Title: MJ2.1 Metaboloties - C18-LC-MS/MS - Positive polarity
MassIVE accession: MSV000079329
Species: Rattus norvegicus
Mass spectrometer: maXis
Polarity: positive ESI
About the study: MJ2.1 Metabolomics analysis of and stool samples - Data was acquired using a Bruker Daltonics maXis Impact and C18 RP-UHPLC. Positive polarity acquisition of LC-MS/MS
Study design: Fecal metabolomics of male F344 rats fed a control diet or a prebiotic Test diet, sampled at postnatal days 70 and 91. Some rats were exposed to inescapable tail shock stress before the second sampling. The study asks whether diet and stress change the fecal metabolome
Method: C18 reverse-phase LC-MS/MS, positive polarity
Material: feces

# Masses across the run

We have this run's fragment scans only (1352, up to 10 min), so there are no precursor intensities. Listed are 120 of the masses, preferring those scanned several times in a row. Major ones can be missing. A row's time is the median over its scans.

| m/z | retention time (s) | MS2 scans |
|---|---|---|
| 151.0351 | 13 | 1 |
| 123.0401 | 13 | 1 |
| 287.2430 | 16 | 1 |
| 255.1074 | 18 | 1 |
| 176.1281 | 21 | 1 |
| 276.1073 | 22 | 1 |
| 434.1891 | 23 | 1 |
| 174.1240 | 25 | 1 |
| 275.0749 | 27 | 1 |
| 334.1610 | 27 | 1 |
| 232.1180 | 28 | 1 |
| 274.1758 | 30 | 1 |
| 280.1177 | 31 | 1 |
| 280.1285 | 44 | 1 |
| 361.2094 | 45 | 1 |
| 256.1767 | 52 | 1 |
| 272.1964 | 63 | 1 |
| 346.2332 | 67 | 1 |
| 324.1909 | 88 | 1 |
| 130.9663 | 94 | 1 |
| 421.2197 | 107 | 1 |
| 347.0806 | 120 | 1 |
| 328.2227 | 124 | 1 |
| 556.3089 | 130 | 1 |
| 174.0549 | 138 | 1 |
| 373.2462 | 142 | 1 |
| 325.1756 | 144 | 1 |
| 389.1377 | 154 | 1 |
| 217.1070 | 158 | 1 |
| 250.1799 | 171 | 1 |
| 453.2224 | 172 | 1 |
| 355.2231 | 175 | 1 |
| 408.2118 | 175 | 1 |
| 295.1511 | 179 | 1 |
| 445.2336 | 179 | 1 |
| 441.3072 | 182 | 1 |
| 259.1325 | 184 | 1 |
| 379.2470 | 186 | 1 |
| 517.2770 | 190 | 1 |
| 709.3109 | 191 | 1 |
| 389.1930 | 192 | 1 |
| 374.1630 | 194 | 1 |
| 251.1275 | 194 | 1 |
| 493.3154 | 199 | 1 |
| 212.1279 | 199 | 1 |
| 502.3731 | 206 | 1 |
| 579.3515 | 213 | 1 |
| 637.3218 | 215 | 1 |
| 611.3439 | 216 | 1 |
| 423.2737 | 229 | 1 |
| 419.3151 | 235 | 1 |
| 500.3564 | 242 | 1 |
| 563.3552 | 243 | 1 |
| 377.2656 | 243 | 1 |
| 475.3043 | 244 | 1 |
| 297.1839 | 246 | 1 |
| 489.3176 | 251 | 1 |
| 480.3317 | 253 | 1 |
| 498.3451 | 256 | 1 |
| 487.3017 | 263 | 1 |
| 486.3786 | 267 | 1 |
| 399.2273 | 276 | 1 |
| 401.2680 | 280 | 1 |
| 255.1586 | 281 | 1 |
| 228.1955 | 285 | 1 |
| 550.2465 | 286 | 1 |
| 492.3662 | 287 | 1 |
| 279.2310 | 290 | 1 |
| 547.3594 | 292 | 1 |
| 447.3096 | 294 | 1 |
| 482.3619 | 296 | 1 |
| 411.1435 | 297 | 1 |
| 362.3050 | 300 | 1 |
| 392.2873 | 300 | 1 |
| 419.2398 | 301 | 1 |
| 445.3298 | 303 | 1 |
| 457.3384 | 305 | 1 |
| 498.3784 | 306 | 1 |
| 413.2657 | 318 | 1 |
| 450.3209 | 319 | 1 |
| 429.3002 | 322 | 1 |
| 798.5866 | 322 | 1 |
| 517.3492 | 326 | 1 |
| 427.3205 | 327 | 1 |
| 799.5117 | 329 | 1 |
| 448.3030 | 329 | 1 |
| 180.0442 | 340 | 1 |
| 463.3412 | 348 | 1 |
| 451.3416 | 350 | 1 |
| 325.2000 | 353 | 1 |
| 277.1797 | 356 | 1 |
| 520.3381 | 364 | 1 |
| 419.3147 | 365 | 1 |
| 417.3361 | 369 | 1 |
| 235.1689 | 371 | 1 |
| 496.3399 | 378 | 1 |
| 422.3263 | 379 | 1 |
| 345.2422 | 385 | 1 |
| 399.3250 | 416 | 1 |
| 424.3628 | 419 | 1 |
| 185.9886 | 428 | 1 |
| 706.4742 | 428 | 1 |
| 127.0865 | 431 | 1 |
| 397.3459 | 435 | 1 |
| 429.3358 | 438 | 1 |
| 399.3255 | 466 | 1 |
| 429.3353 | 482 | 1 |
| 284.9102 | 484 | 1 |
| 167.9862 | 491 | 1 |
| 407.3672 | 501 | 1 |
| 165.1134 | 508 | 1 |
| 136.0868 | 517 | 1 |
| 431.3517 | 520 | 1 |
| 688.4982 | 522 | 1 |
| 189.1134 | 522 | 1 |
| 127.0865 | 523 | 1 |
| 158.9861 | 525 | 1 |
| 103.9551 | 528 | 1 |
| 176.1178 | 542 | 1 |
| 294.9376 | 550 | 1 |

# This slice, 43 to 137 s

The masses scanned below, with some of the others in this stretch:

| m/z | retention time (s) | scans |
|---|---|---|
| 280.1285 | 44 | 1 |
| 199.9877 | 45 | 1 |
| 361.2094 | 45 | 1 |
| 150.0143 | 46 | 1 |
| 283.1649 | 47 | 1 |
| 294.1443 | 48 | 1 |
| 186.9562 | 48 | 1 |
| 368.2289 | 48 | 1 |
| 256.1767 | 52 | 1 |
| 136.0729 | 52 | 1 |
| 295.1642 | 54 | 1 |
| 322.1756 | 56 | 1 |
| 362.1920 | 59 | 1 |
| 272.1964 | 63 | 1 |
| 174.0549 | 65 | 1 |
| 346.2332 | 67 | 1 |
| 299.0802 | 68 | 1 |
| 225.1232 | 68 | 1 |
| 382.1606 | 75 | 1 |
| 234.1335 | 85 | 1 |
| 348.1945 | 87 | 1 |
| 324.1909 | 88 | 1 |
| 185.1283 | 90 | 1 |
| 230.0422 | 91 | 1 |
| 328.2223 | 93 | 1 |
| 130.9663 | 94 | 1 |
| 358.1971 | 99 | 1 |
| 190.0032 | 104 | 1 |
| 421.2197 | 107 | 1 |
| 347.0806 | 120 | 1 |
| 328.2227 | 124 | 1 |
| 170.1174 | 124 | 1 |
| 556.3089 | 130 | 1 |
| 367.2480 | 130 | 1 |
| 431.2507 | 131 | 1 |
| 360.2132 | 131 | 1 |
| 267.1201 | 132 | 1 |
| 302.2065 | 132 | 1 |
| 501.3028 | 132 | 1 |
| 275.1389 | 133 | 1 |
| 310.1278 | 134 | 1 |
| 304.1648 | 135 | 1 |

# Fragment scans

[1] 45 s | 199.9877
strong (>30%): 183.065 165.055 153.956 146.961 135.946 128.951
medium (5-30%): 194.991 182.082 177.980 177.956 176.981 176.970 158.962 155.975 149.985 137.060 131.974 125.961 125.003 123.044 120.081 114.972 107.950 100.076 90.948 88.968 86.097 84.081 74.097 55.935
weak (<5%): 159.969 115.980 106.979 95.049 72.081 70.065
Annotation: Likely inorganic or metal-containing ion.

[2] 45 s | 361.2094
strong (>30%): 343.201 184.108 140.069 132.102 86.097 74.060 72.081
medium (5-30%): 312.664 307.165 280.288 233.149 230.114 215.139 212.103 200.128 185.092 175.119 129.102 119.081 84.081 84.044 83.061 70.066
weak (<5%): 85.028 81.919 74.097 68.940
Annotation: [M+H]+ of C15H28N4O6; a weak lead is Gln-Thr-Leu, CC(C)CC(NC(=O)C(NC(=O)C(N)CCC(N)=O)C(C)O)C(=O)O or something close to it.
Ranked candidates for C15H28N4O6 [M+H]+: 30% Gln-Thr-Leu, CC(C)CC(NC(=O)C(NC(=O)C(N)CCC(N)=O)C(C)O)C(=O)O; 11% Gln-Thr-Ile, CCC(C)C(NC(=O)C(NC(=O)C(N)CCC(N)=O)C(C)O)C(=O)O; 59% none of these
Peak formulas, by exact mass: 233.149 C10H21N2O4+; 230.114 C9H16N3O4+; 215.139 C10H19N2O3+; 212.103 C9H14N3O3+; 200.128 C10H18NO3+; 185.092 C8H13N2O3+; 184.108 C8H14N3O2+; 175.119 C6H15N4O2+; 140.069 C5H8N4O+•; 132.102 C6H14NO2+; 129.102 C6H13N2O+; 119.081 C4H11N2O2+; 86.097 C5H12N+; 85.028 C4H5O2+; 84.081 C5H10N+; 84.044 C4H6NO+; 83.061 C4H7N2+; 74.097 C4H12N+; 74.060 C3H8NO+; 72.081 C4H10N+; 70.066 C4H8N+

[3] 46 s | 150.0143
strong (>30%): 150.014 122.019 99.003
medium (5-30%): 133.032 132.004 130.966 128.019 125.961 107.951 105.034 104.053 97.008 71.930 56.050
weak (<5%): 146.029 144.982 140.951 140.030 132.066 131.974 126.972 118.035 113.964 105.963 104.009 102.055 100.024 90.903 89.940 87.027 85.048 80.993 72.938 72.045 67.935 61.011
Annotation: Losses from the precursor: H2O to 132.004, CO to 122.019.

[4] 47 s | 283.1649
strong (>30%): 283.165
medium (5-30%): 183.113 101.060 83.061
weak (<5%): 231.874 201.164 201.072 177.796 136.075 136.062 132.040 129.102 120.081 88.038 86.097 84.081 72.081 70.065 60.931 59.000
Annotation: Tentative composition C14H23N2O4+. A better scan would help confirm this.
Peak formulas, by exact mass: 283.165 C14H23N2O4+ (precursor); 183.113 C9H15N2O2+; 136.075 C8H10NO+; 136.062 C7H8N2O+•; 129.102 C6H13N2O+; 120.081 C8H10N+; 101.060 C5H9O2+; 86.097 C5H12N+; 84.081 C5H10N+; 83.061 C4H7N2+; 72.081 C4H10N+; 70.065 C4H8N+

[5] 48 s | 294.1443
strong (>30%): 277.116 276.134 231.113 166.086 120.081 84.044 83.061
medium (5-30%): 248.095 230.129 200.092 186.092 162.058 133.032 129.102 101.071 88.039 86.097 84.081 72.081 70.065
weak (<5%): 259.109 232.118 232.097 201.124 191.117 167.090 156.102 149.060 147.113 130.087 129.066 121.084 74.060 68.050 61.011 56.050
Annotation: [M+H]+ of C14H19N3O4; a weak lead is Gln-Phe, NC(=O)CCC(N)C(=O)NC(Cc1ccccc1)C(=O)O or something close to it. Likely class: Carboxylic acids and derivatives.
Peak formulas, by exact mass: 276.134 C14H18N3O3+ (loss of H2O); 231.113 C13H15N2O2+ (loss of CH5NO2); 230.129 C13H16N3O+ (loss of CH2O2 + H2O); 200.092 C9H14NO4+ (loss of C5H6N2); 186.092 C12H12NO+; 166.086 C9H12NO2+; 129.102 C6H13N2O+; 120.081 C8H10N+; 101.071 C4H9N2O+; 88.039 C3H6NO2+; 86.097 C5H12N+; 84.081 C5H10N+; 84.044 C4H6NO+; 83.061 C4H7N2+; 72.081 C4H10N+; 70.065 C4H8N+

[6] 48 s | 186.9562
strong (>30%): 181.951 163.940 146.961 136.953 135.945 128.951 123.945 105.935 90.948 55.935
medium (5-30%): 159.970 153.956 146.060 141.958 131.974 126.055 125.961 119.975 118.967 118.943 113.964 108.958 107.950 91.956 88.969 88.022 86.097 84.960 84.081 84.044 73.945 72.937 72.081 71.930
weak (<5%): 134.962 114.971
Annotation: Likely inorganic or metal-containing ion.

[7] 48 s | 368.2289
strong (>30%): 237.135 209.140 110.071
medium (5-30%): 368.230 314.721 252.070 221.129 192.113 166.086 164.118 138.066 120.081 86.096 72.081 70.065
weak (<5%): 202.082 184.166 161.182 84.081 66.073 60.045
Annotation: Likely formula C17H29N5O4 ([M+H]+, ion C17H30N5O4+).
Ranked candidates for C17H29N5O4 [M+H]+: 17% CCC(C)C(NC(=O)C(NC(=O)C(N)Cc1cnc[nH]1)C(C)C)C(=O)O; 6% CC(C)CC(NC(=O)C(NC(=O)C(N)Cc1cnc[nH]1)C(C)C)C(=O)O; 77% none of these
Peak formulas, by exact mass: 368.230 C17H30N5O4+ (precursor); 237.135 C11H17N4O2+; 221.129 C12H17N2O2+; 209.140 C10H17N4O+; 202.082 C7H12N3O4+; 192.113 C10H14N3O+; 166.086 C9H12NO2+; 164.118 C9H14N3+; 138.066 C6H8N3O+; 120.081 C8H10N+; 110.071 C5H8N3+; 86.096 C5H12N+; 84.081 C5H10N+; 72.081 C4H10N+; 70.065 C4H8N+; 60.045 C2H6NO+

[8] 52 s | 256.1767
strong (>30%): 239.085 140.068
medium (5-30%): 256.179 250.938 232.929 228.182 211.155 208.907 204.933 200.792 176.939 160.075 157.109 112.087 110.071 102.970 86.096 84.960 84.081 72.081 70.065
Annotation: Losses from the precursor: CO to 228.182. By mass alone: 110.071 C5H8N3+, 86.096 C5H12N+, 84.081 C5H10N+, 72.081 C4H10N+, 70.065 C4H8N+. Commonly read as 70.065 (proline immonium), though other structures fit.

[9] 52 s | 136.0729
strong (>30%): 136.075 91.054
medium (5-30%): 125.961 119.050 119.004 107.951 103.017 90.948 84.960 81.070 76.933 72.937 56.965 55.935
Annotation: Likely inorganic or metal-containing ion. A better scan would help confirm this.

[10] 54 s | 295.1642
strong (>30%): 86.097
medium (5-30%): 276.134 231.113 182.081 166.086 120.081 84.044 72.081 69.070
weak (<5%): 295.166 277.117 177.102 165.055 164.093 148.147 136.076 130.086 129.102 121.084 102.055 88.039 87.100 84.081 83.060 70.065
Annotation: [M+H]+ of C15H22N2O4; a weak lead is H-Leu-Tyr-OH, CC(C)CC(N)C(=O)NC(Cc1ccc(O)cc1)C(=O)O or something close to it. Likely class: Carboxylic acids and derivatives.
Peak formulas, by exact mass: 295.166 C15H23N2O4+ (precursor); 231.113 C13H15N2O2+; 182.081 C9H12NO3+; 177.102 C10H13N2O+; 166.086 C9H12NO2+; 165.055 C9H9O3+; 136.076 C8H10NO+; 129.102 C6H13N2O+; 120.081 C8H10N+; 86.097 C5H12N+; 84.044 C4H6NO+; 72.081 C4H10N+; 69.070 C5H9+

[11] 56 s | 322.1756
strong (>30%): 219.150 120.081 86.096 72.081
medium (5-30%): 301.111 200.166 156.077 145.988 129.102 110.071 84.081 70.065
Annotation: [M+H]+ of C16H23N3O4; probably Val-Phe-Gly, CC(C)C(N)C(=O)NC(Cc1ccccc1)C(=O)NCC(=O)O or a near isomer. Likely class: Polypeptides.
Peak formulas, by exact mass: 219.150 C13H19N2O+; 156.077 C6H10N3O2+; 129.102 C6H13N2O+; 120.081 C8H10N+; 110.071 C5H8N3+; 86.096 C5H12N+; 84.081 C5H10N+; 72.081 C4H10N+; 70.065 C4H8N+

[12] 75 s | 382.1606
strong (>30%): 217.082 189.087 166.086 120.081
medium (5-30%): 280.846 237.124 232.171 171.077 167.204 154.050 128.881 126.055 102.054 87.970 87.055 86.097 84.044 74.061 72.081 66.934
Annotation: [M+H]+ of C17H23N3O7; probably Ser-Glu-Phe, NC(CO)C(=O)NC(CCC(=O)O)C(=O)NC(Cc1ccccc1)C(=O)O or a near isomer.
Peak formulas, by exact mass: 237.124 C12H17N2O3+; 217.082 C8H13N2O5+; 189.087 C7H13N2O4+; 171.077 C7H11N2O3+; 166.086 C9H12NO2+; 154.050 C7H8NO3+; 126.055 C6H8NO2+; 120.081 C8H10N+; 102.054 C4H8NO2+; 87.055 C3H7N2O+; 86.097 C5H12N+; 84.044 C4H6NO+; 74.061 C3H8NO+; 72.081 C4H10N+

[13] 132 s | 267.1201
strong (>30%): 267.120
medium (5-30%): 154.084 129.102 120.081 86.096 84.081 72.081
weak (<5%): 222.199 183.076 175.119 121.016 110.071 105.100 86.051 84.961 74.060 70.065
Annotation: By mass alone: 120.081 C8H10N+, 86.096 C5H12N+, 84.081 C5H10N+, 74.060 C3H8NO+, 72.081 C4H10N+, 70.065 C4H8N+. Commonly read as 120.081 (phenylalanine immonium), 86.096 (leucine or isoleucine immonium), 84.081 (lysine or pipecolate immonium), though other structures fit.

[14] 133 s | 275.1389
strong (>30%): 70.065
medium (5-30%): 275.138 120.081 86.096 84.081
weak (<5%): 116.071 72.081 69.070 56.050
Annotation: Ion formula C15H19N2O3+; adduct and structure open.
Peak formulas, by exact mass: 275.138 C15H19N2O3+ (precursor); 120.081 C8H10N+; 116.071 C5H10NO2+; 86.096 C5H12N+; 84.081 C5H10N+; 70.065 C4H8N+

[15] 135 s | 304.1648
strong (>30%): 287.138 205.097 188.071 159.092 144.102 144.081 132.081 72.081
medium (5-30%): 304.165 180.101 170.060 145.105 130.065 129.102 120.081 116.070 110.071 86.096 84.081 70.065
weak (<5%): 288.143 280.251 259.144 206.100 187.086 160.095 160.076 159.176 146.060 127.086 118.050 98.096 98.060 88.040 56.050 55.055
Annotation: [M+H]+ of C16H21N3O3; probably Val-trp, CC(C)C(N)C(=O)NC(Cc1c[nH]c2ccccc12)C(=O)O or a near isomer. Likely class: Carboxylic acids and derivatives.
Peak formulas, by exact mass: 304.165 C16H22N3O3+ (precursor); 287.138 C16H19N2O3+ (loss of NH3); 205.097 C11H13N2O2+ (loss of C5H9NO); 188.071 C11H10NO2+; 180.101 C10H14NO2+; 170.060 C11H8NO+; 159.092 C10H11N2+; 144.102 C7H14NO2+; 144.081 C10H10N+; 132.081 C9H10N+; 130.065 C9H8N+; 129.102 C6H13N2O+; 120.081 C8H10N+; 116.070 C5H10NO2+; 110.071 C5H8N3+; 86.096 C5H12N+; 84.081 C5H10N+; 72.081 C4H10N+; 70.065 C4H8N+; 55.055 C4H7+

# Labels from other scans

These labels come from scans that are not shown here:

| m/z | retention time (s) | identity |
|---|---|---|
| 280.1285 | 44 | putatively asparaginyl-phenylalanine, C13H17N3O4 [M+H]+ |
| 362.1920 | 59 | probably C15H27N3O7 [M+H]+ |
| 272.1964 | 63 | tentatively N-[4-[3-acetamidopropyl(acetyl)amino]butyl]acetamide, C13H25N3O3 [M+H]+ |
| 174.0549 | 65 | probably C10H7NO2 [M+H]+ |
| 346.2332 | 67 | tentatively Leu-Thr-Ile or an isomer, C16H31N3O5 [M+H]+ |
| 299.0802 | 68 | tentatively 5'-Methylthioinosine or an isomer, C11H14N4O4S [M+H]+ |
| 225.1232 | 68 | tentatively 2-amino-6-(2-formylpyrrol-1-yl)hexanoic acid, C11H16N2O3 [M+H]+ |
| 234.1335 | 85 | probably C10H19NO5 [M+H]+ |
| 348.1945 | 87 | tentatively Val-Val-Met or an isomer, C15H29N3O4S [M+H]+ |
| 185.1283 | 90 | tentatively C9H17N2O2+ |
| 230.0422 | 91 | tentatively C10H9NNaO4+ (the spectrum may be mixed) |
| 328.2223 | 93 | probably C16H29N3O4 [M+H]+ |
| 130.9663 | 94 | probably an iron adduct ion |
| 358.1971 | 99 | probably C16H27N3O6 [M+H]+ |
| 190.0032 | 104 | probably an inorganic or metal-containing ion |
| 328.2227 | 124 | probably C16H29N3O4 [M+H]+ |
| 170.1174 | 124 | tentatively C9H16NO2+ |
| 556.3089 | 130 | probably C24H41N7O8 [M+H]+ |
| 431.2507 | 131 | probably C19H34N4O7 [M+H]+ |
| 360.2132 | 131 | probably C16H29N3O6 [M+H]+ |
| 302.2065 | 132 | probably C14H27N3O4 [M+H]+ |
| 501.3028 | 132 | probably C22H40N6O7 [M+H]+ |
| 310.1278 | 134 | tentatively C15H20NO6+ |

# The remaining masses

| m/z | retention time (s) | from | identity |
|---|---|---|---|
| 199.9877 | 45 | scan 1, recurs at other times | probably an inorganic or metal-containing ion (perhaps background, or a peak's tail) |
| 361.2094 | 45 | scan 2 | tentatively Gln-Thr-Leu or an isomer, C15H28N4O6 [M+H]+ |
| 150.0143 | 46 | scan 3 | not assigned |
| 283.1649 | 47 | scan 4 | tentatively C14H23N2O4+ |
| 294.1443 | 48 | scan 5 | tentatively Gln-Phe or an isomer, C14H19N3O4 [M+H]+ |
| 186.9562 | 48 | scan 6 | probably an inorganic or metal-containing ion |
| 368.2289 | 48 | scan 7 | probably C17H29N5O4 [M+H]+ |
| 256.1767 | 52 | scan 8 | not assigned |
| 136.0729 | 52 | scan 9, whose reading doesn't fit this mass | not assigned |
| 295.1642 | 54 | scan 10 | tentatively H-Leu-Tyr-OH or an isomer, C15H22N2O4 [M+H]+ |
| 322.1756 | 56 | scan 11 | likely Val-Phe-Gly or an isomer, C16H23N3O4 [M+H]+ |
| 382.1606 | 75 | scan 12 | likely Ser-Glu-Phe or an isomer, C17H23N3O7 [M+H]+ |
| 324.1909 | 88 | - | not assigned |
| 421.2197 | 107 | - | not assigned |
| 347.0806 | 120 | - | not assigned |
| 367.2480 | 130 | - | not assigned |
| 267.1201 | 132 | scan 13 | not assigned |
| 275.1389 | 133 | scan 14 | C15H19N2O3+ |
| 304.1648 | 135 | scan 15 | likely Val-trp or an isomer, C16H21N3O3 [M+H]+ |